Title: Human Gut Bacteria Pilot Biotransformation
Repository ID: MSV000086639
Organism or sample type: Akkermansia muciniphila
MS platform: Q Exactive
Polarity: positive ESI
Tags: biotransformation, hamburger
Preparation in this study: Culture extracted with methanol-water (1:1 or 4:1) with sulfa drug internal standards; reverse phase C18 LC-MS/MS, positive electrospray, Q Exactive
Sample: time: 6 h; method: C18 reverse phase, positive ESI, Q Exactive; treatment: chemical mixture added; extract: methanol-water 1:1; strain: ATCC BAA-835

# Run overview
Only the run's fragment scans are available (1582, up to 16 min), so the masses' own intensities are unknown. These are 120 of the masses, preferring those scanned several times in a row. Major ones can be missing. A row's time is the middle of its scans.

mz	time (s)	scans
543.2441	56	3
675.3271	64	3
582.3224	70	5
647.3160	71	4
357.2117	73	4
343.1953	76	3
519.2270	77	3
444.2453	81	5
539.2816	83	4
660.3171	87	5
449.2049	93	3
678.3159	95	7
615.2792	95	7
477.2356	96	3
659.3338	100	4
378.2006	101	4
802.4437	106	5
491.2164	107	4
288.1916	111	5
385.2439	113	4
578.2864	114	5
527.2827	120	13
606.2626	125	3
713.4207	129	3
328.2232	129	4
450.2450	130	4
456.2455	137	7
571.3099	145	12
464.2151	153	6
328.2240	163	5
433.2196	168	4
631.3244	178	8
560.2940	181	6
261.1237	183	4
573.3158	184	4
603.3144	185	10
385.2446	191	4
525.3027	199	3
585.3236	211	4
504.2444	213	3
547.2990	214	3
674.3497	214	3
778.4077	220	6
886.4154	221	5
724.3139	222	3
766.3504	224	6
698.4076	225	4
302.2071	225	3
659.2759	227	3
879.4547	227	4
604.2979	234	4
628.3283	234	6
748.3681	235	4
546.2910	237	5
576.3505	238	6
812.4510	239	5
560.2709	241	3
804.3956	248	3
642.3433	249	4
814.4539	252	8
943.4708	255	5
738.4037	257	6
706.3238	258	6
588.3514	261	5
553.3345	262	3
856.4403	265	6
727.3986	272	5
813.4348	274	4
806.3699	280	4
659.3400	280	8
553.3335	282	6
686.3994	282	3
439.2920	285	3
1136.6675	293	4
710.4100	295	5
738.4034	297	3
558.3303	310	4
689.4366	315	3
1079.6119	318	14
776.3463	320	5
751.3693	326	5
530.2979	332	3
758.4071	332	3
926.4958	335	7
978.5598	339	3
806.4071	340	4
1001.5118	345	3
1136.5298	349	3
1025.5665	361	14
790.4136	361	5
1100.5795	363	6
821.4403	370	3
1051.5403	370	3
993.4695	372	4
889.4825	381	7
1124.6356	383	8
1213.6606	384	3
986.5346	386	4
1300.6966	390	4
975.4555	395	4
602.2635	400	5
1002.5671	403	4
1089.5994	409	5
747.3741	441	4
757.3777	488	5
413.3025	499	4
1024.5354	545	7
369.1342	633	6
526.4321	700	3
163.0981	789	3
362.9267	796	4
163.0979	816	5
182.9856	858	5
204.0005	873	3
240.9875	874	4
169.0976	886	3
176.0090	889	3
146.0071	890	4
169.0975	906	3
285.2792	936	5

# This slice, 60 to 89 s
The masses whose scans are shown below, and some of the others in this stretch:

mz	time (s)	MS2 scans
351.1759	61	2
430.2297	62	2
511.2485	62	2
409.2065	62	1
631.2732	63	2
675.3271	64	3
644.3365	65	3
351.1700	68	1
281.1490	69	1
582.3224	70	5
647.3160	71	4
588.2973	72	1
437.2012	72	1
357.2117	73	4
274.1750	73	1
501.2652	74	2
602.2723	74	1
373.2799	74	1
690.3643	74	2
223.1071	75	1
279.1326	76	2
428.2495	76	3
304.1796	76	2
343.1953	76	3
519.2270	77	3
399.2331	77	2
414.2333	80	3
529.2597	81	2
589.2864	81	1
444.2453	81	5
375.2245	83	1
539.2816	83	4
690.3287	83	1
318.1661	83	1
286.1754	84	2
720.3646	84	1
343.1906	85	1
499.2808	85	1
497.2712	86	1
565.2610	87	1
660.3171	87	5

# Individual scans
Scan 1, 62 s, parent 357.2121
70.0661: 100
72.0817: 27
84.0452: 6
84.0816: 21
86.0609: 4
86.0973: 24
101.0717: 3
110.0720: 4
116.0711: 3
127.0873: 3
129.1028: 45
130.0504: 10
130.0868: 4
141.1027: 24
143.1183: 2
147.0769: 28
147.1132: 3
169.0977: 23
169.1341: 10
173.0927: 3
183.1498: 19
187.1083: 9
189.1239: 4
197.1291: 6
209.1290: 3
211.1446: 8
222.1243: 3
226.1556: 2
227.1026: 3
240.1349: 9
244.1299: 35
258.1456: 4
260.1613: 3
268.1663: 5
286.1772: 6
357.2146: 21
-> Likely formula C16H28N4O5 ([M+H]+, ion C16H29N4O5+). (p = 0.97).
Assigned peaks: 70.0661: C4H8N+ | 72.0817: C4H10N+ | 84.0452: C4H6NO+ | 84.0816: C5H10N+ | 86.0973: C5H12N+ | 110.0720: C5H8N3+ | 129.1028: C6H13N2O+ | 130.0504: C5H8NO3+ | 130.0868: C6H12NO2+ | 141.1027: C7H13N2O+ | 147.0769: C5H11N2O3+ | 169.0977: C8H13N2O2+ | 169.1341: C9H17N2O+ | 183.1498: C10H19N2O+ | 187.1083: C8H15N2O3+ | 189.1239: C8H17N2O3+ | 197.1291: C10H17N2O2+ | 211.1446: C11H19N2O2+ | 240.1349: C11H18N3O3+ | 244.1299: C10H18N3O4+ | 258.1456: C11H20N3O4+ (C5H9NO lost) | 268.1663: C13H22N3O3+ (C3H7NO2 lost) | 286.1772: C13H24N3O4+ (C3H5NO lost) | 357.2146: C16H29N4O5+ (precursor)
Ranked candidates for C16H28N4O5 [M+H]+: Leu-Pro-Gln, CC(C)CC(N)C(=O)N1CCCC1C(=O)NC(CCC(N)=O)C(=O)O (15%) | Ile-Pro-Gln, CCC(C)C(N)C(=O)N1CCCC1C(=O)NC(CCC(N)=O)C(=O)O (12%) | not listed (73%)

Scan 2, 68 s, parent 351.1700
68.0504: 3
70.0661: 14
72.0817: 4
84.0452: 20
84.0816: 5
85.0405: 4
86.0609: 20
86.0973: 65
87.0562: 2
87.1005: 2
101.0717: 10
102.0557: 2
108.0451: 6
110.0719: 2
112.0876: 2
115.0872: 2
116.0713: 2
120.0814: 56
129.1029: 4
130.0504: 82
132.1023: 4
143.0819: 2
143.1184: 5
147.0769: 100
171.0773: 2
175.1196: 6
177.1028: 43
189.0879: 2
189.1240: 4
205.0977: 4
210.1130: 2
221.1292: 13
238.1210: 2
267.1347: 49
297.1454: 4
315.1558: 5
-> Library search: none. Formula candidates: C21H23N2O3+ 0.50. Fragments with one fitting formula: 130.0504 C5H8NO3+, 120.0814 C8H10N+, 101.0717 C4H9N2O+, 86.0973 C5H12N+, 86.0609 C4H8NO+, 84.0452 C4H6NO+, 70.0661 C4H8N+. Possible markers: 120.0814 (phenylalanine immonium), 86.0973 (leucine or isoleucine immonium), 84.0452 (glutamate or glutamine fragment).

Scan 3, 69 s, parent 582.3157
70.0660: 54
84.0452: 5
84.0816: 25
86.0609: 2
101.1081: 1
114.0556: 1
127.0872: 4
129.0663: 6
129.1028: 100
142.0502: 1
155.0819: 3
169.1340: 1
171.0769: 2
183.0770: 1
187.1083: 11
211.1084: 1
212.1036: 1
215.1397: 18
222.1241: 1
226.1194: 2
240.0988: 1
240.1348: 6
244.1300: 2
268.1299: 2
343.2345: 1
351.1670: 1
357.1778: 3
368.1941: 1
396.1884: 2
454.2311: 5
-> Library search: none. No confident formula. Fragments with one fitting formula: 84.0816 C5H10N+, 84.0452 C4H6NO+, 70.0660 C4H8N+. Possible markers: 84.0816 (lysine or pipecolate immonium), 70.0660 (proline immonium).

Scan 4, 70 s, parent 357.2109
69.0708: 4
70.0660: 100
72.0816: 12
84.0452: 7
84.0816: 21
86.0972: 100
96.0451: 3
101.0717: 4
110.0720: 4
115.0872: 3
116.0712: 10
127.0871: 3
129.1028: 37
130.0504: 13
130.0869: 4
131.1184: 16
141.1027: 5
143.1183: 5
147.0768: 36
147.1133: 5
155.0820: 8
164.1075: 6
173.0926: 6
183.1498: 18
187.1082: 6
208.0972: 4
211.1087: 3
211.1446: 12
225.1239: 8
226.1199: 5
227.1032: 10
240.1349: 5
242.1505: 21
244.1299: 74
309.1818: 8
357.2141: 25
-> Likely formula C16H28N4O5 ([M+H]+, ion C16H29N4O5+). (p = 0.99).
Assigned peaks: 70.0660: C4H8N+ | 72.0816: C4H10N+ | 84.0452: C4H6NO+ | 84.0816: C5H10N+ | 86.0972: C5H12N+ | 110.0720: C5H8N3+ | 116.0712: C5H10NO2+ | 129.1028: C6H13N2O+ | 130.0504: C5H8NO3+ | 130.0869: C6H12NO2+ | 131.1184: C6H15N2O+ | 141.1027: C7H13N2O+ | 143.1183: C7H15N2O+ | 147.0768: C5H11N2O3+ | 147.1133: C6H15N2O2+ | 155.0820: C7H11N2O2+ | 164.1075: C10H14NO+ | 173.0926: C7H13N2O3+ | 183.1498: C10H19N2O+ | 187.1082: C8H15N2O3+ | 211.1446: C11H19N2O2+ | 225.1239: C11H17N2O3+ | 226.1199: C10H16N3O3+ | 227.1032: C10H15N2O4+ | 240.1349: C11H18N3O3+ | 242.1505: C11H20N3O3+ | 244.1299: C10H18N3O4+ | 357.2141: C16H29N4O5+ (precursor)
Ranked candidates for C16H28N4O5 [M+H]+: Leu-Pro-Gln, CC(C)CC(N)C(=O)N1CCCC1C(=O)NC(CCC(N)=O)C(=O)O (15%) | Ile-Pro-Gln, CCC(C)C(N)C(=O)N1CCCC1C(=O)NC(CCC(N)=O)C(=O)O (12%) | not listed (73%)

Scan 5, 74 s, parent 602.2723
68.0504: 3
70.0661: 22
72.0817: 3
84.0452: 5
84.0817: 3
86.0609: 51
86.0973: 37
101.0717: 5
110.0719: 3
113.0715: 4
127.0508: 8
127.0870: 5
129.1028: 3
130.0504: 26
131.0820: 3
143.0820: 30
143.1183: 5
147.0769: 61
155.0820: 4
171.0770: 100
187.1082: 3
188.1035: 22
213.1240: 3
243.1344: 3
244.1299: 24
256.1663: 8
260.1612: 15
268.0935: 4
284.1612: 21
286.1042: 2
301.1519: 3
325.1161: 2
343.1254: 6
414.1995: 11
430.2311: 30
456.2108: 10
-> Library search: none. No confident formula. Fragments with one fitting formula: 130.0504 C5H8NO3+, 101.0717 C4H9N2O+, 86.0973 C5H12N+, 86.0609 C4H8NO+, 84.0452 C4H6NO+, 70.0661 C4H8N+. Possible markers: 86.0973 (leucine or isoleucine immonium), 70.0661 (proline immonium).

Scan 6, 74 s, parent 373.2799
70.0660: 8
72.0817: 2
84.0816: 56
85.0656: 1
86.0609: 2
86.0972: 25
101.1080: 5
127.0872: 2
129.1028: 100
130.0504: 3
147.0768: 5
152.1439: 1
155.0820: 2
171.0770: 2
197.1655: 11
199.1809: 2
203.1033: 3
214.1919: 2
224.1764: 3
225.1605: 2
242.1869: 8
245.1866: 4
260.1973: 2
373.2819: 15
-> [M+H]+ of C18H36N4O4; a weak lead is Leu-Lys-Leu, CC(C)CC(N)C(=O)NC(CCCCN)C(=O)NC(CC(C)C)C(=O)O or something close to it. (p = 0.52). Class: Polypeptides.
Assigned peaks: 70.0660: C4H8N+ | 84.0816: C5H10N+ | 86.0972: C5H12N+ | 101.1080: C5H13N2+ | 129.1028: C6H13N2O+ | 147.0768: C5H11N2O3+ | 197.1655: C11H21N2O+ | 242.1869: C12H24N3O2+ | 373.2819: C18H37N4O4+ (precursor)

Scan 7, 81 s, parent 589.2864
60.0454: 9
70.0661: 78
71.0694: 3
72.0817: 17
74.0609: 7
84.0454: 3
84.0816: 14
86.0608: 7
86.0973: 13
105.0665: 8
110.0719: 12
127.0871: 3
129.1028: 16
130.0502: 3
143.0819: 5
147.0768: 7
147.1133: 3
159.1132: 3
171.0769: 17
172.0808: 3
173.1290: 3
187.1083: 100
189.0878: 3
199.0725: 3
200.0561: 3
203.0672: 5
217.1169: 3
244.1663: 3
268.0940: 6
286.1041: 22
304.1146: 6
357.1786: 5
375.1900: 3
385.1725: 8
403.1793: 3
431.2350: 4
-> Likely formula C24H40N6O11 ([M+H]+, ion C24H41N6O11+). (p = 0.90). Class: Carboxylic acids and derivatives.
Assigned peaks: 60.0454: C2H6NO+ | 70.0661: C4H8N+ | 72.0817: C4H10N+ | 74.0609: C3H8NO+ | 84.0816: C5H10N+ | 86.0608: C4H8NO+ | 86.0973: C5H12N+ | 105.0665: C3H9N2O2+ | 110.0719: C5H8N3+ | 129.1028: C6H13N2O+ | 143.0819: C6H11N2O2+ | 147.0768: C5H11N2O3+ | 171.0769: C7H11N2O3+ | 187.1083: C8H15N2O3+ | 268.0940: C11H14N3O5+ | 286.1041: C11H16N3O6+

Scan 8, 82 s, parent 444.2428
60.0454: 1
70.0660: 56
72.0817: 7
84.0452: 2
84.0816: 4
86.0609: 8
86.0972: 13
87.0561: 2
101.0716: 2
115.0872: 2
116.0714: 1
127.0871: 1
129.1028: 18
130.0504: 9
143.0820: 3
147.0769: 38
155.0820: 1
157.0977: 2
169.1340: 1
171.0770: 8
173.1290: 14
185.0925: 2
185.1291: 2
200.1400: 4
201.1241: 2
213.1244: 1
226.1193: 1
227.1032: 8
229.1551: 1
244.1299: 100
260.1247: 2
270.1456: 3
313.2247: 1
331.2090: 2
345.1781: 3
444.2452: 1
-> Likely formula C19H33N5O7 ([M+H]+, ion C19H34N5O7+). (p = 0.97).
Assigned peaks: 70.0660: C4H8N+ | 72.0817: C4H10N+ | 84.0816: C5H10N+ | 86.0609: C4H8NO+ | 86.0972: C5H12N+ | 129.1028: C6H13N2O+ | 130.0504: C5H8NO3+ | 147.0769: C5H11N2O3+ | 171.0770: C7H11N2O3+ | 173.1290: C8H17N2O2+ | 200.1400: C9H18N3O2+ | 227.1032: C10H15N2O4+ | 244.1299: C10H18N3O4+ | 444.2452: C19H34N5O7+ (precursor)

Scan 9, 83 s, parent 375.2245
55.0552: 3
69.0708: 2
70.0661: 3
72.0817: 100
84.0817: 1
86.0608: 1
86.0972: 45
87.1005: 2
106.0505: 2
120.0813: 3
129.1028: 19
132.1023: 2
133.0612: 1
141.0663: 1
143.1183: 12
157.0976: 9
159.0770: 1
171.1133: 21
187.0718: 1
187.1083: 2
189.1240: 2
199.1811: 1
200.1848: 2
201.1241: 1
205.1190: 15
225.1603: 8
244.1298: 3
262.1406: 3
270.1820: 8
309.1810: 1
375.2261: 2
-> The ion is C16H31N4O6+. (p = 0.90).
Assigned peaks: 72.0817: C4H10N+ | 86.0972: C5H12N+ | 129.1028: C6H13N2O+ | 143.1183: C7H15N2O+ | 157.0976: C7H13N2O2+ | 171.1133: C8H15N2O2+ | 205.1190: C8H17N2O4+ | 225.1603: C12H21N2O2+ | 270.1820: C13H24N3O3+ | 375.2261: C16H31N4O6+ (precursor)

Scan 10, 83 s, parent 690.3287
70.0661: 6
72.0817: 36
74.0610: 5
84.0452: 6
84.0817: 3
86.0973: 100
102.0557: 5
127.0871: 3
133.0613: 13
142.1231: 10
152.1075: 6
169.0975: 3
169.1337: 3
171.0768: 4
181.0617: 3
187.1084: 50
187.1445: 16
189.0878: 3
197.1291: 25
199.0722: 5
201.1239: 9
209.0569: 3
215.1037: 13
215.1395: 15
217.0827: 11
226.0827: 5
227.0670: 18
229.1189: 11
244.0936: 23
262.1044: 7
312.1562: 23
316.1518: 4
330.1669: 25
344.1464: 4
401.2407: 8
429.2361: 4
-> Likely formula C28H47N7O13 ([M+H]+, ion C28H48N7O13+). (p = 0.99).
Assigned peaks: 70.0661: C4H8N+ | 72.0817: C4H10N+ | 74.0610: C3H8NO+ | 84.0452: C4H6NO+ | 86.0973: C5H12N+ | 102.0557: C4H8NO2+ | 133.0613: C4H9N2O3+ | 142.1231: C8H16NO+ | 152.1075: C9H14NO+ | 187.1084: C8H15N2O3+ | 187.1445: C9H19N2O2+ | 197.1291: C10H17N2O2+ | 201.1239: C9H17N2O3+ | 215.1395: C10H19N2O3+ | 226.0827: C9H12N3O4+

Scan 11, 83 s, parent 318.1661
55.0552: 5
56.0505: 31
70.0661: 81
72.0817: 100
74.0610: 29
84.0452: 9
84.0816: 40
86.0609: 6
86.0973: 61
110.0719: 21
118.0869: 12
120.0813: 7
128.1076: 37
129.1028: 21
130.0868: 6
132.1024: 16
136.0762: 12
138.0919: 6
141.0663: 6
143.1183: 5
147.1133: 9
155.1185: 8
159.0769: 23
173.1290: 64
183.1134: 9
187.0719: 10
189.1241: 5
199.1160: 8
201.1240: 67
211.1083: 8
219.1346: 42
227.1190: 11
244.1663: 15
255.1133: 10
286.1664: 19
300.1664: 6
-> Likely formula C13H23N3O6 ([M+H]+, ion C13H24N3O6+). (p = 0.95).
Assigned peaks: 55.0552: C4H7+ | 56.0505: C3H6N+ | 70.0661: C4H8N+ | 72.0817: C4H10N+ | 74.0610: C3H8NO+ | 84.0452: C4H6NO+ | 84.0816: C5H10N+ | 86.0609: C4H8NO+ | 86.0973: C5H12N+ | 110.0719: C5H8N3+ | 118.0869: C5H12NO2+ | 120.0813: C8H10N+ | 128.1076: C7H14NO+ | 129.1028: C6H13N2O+ | 130.0868: C6H12NO2+ | 132.1024: C6H14NO2+ | 136.0762: C8H10NO+ | 138.0919: C8H12NO+ | 141.0663: C6H9N2O2+ | 143.1183: C7H15N2O+ | 147.1133: C6H15N2O2+ | 155.1185: C8H15N2O+ | 159.0769: C6H11N2O3+ | 173.1290: C8H17N2O2+ | 183.1134: C9H15N2O2+ | 187.0719: C7H11N2O4+ | 189.1241: C8H17N2O3+ | 201.1240: C9H17N2O3+ | 211.1083: C10H15N2O3+ | 219.1346: C9H19N2O4+ (C4H5NO2 lost) | 244.1663: C11H22N3O3+ (C2H2O3 lost)

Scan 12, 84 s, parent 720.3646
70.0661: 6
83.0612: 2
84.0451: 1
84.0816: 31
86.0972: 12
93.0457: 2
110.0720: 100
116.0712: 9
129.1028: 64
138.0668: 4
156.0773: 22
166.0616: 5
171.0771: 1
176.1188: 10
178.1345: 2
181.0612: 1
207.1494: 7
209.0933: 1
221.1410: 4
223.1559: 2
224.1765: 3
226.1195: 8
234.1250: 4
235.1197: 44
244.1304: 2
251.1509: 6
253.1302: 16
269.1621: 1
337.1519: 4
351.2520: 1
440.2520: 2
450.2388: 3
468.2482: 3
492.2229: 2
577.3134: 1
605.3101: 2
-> Likely formula C32H49N9O10 ([M+H]+, ion C32H50N9O10+). (p = 0.96). Class: Polypeptides.
Assigned peaks: 70.0661: C4H8N+ | 84.0816: C5H10N+ | 86.0972: C5H12N+ | 110.0720: C5H8N3+ | 116.0712: C5H10NO2+ | 129.1028: C6H13N2O+ | 156.0773: C6H10N3O2+ | 166.0616: C7H8N3O2+ | 176.1188: C10H14N3+ | 207.1494: C12H19N2O+ | 226.1195: C10H16N3O3+

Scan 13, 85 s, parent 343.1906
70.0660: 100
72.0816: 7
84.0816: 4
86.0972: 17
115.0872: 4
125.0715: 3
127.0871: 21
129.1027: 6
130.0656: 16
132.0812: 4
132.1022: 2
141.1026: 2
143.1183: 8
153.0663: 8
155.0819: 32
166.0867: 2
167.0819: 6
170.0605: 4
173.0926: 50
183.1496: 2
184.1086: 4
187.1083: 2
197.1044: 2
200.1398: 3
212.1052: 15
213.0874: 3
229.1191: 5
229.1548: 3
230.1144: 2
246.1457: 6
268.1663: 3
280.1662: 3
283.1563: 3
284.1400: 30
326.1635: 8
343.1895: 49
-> Tentative composition C17H23N6O2+. A better scan would help confirm this. (p = 0.68).
Assigned peaks: 70.0660: C4H8N+ | 72.0816: C4H10N+ | 84.0816: C5H10N+ | 86.0972: C5H12N+ | 127.0871: C6H11N2O+ | 129.1027: C6H13N2O+ | 130.0656: C9H8N+ | 132.0812: C9H10N+ | 143.1183: C7H15N2O+ | 153.0663: C7H9N2O2+ | 155.0819: C7H11N2O2+ | 167.0819: C8H11N2O2+ | 170.0605: C11H8NO+ | 184.1086: C8H14N3O2+ | 212.1052: C12H12N4+• | 229.1191: C11H13N6+ | 284.1400: C16H18N3O2+ (CH5N3 lost) | 326.1635: C17H20N5O2+ (NH3 lost) | 343.1895: C17H23N6O2+ (precursor)
Ranked candidates for C17H22N6O2 [M+H]+: NC(N)=NCCCC1NC(=O)C(Cc2c[nH]c3ccccc23)NC1=O (20%) | not listed (80%)

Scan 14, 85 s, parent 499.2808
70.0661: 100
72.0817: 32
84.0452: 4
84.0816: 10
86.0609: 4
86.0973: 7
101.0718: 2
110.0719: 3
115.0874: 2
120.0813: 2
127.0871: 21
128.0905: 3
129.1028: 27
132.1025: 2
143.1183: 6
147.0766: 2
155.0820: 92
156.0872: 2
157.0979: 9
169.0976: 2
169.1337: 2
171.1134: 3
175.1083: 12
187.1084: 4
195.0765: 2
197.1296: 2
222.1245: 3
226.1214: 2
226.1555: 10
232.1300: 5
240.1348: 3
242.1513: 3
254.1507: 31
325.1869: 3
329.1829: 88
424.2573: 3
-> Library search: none. Formula candidates: C28H39N2O6+ 0.22. Fragments with one fitting formula: 86.0973 C5H12N+, 84.0816 C5H10N+, 72.0817 C4H10N+, 70.0661 C4H8N+. Possible markers: 70.0661 (proline immonium).

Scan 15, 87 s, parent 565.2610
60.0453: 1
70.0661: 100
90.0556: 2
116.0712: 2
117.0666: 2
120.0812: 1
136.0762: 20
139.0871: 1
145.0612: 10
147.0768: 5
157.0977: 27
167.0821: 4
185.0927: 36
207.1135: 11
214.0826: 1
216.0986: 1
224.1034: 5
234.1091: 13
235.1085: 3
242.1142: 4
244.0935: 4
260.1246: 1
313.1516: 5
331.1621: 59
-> Likely formula C25H36N6O9 ([M+H]+, ion C25H37N6O9+). (p = 1.00). Class: Polypeptides.
Assigned peaks: 70.0661: C4H8N+ | 136.0762: C8H10NO+ | 145.0612: C5H9N2O3+ | 147.0768: C5H11N2O3+ | 157.0977: C7H13N2O2+ | 167.0821: C8H11N2O2+ | 185.0927: C8H13N2O3+ | 207.1135: C11H15N2O2+ | 224.1034: C10H14N3O3+ | 234.1091: C8H16N3O5+ | 242.1142: C10H16N3O4+ | 244.0935: C9H14N3O5+ | 331.1621: C13H23N4O6+
Ranked candidates for C25H36N6O9 [M+H]+: CC(N)C(=O)NC(Cc1ccc(O)cc1)C(=O)N1CCCC1C(=O)NC(CO)C(=O)NCC(=O)NC(C)C(=O)O (in silico) (17%) | not listed (83%)

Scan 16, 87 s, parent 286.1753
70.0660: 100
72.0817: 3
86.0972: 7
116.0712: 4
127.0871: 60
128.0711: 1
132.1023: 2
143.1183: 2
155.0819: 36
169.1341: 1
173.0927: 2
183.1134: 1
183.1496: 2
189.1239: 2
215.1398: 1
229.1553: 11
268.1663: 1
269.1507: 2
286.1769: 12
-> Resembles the [M+H]+ spectrum of diprotin A (CCC(C)C(N)C(=O)N1CCCC1C(=O)NC(C(=O)O)C(C)CC, m/z 342.2387); the precursor differs by -C4H8. (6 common, 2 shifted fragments) So [M+H]+ of C13H23N3O4. The link is tentative.
Assigned peaks: 70.0660: C4H8N+ | 72.0817: C4H10N+ | 86.0972: C5H12N+ | 116.0712: C5H10NO2+ | 127.0871: C6H11N2O+ | 132.1023: C6H14NO2+ | 155.0819: C7H11N2O2+ | 173.0927: C7H13N2O3+ | 183.1496: C10H19N2O+ | 229.1553: C11H21N2O3+ (C2H3NO lost) | 286.1769: C13H24N3O4+ (precursor)

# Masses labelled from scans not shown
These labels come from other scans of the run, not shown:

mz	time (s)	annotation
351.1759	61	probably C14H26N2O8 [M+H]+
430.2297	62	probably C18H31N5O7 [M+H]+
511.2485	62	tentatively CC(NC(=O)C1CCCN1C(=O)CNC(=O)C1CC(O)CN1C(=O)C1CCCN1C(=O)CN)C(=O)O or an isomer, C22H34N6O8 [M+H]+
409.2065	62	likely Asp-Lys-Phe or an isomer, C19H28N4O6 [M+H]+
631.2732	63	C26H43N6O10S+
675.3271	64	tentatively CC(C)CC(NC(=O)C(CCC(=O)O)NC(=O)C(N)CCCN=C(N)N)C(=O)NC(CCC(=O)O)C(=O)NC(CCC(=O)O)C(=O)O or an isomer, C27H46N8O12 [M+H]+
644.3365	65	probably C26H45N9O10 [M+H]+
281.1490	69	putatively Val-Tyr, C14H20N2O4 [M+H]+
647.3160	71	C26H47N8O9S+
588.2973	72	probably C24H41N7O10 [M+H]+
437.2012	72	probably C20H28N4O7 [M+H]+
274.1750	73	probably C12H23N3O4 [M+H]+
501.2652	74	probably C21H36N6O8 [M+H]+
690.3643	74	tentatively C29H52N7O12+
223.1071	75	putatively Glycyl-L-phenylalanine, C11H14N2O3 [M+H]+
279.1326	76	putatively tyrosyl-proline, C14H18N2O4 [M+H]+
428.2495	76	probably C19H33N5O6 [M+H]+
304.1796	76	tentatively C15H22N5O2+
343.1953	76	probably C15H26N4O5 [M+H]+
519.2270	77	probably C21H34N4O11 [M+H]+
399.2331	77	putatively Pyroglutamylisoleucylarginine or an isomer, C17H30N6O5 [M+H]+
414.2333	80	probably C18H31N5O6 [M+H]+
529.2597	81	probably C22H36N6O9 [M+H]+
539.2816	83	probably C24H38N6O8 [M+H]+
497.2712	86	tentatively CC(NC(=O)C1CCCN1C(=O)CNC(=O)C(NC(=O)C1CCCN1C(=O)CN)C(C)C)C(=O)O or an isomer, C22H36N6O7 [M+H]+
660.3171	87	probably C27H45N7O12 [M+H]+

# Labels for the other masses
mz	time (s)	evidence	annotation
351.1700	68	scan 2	unassigned
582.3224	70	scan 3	unassigned
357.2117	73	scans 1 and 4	probably C16H28N4O5 [M+H]+
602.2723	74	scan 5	unassigned
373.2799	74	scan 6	tentatively Leu-Lys-Leu or an isomer, C18H36N4O4 [M+H]+
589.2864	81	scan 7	probably C24H40N6O11 [M+H]+
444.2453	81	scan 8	probably C19H33N5O7 [M+H]+
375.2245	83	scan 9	C16H31N4O6+
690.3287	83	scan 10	probably C28H47N7O13 [M+H]+
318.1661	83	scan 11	probably C13H23N3O6 [M+H]+
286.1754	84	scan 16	probably C13H23N3O4 [M+H]+
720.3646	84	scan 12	probably C32H49N9O10 [M+H]+
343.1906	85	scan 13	tentatively C17H23N6O2+
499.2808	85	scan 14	unassigned
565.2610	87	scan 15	probably C25H36N6O9 [M+H]+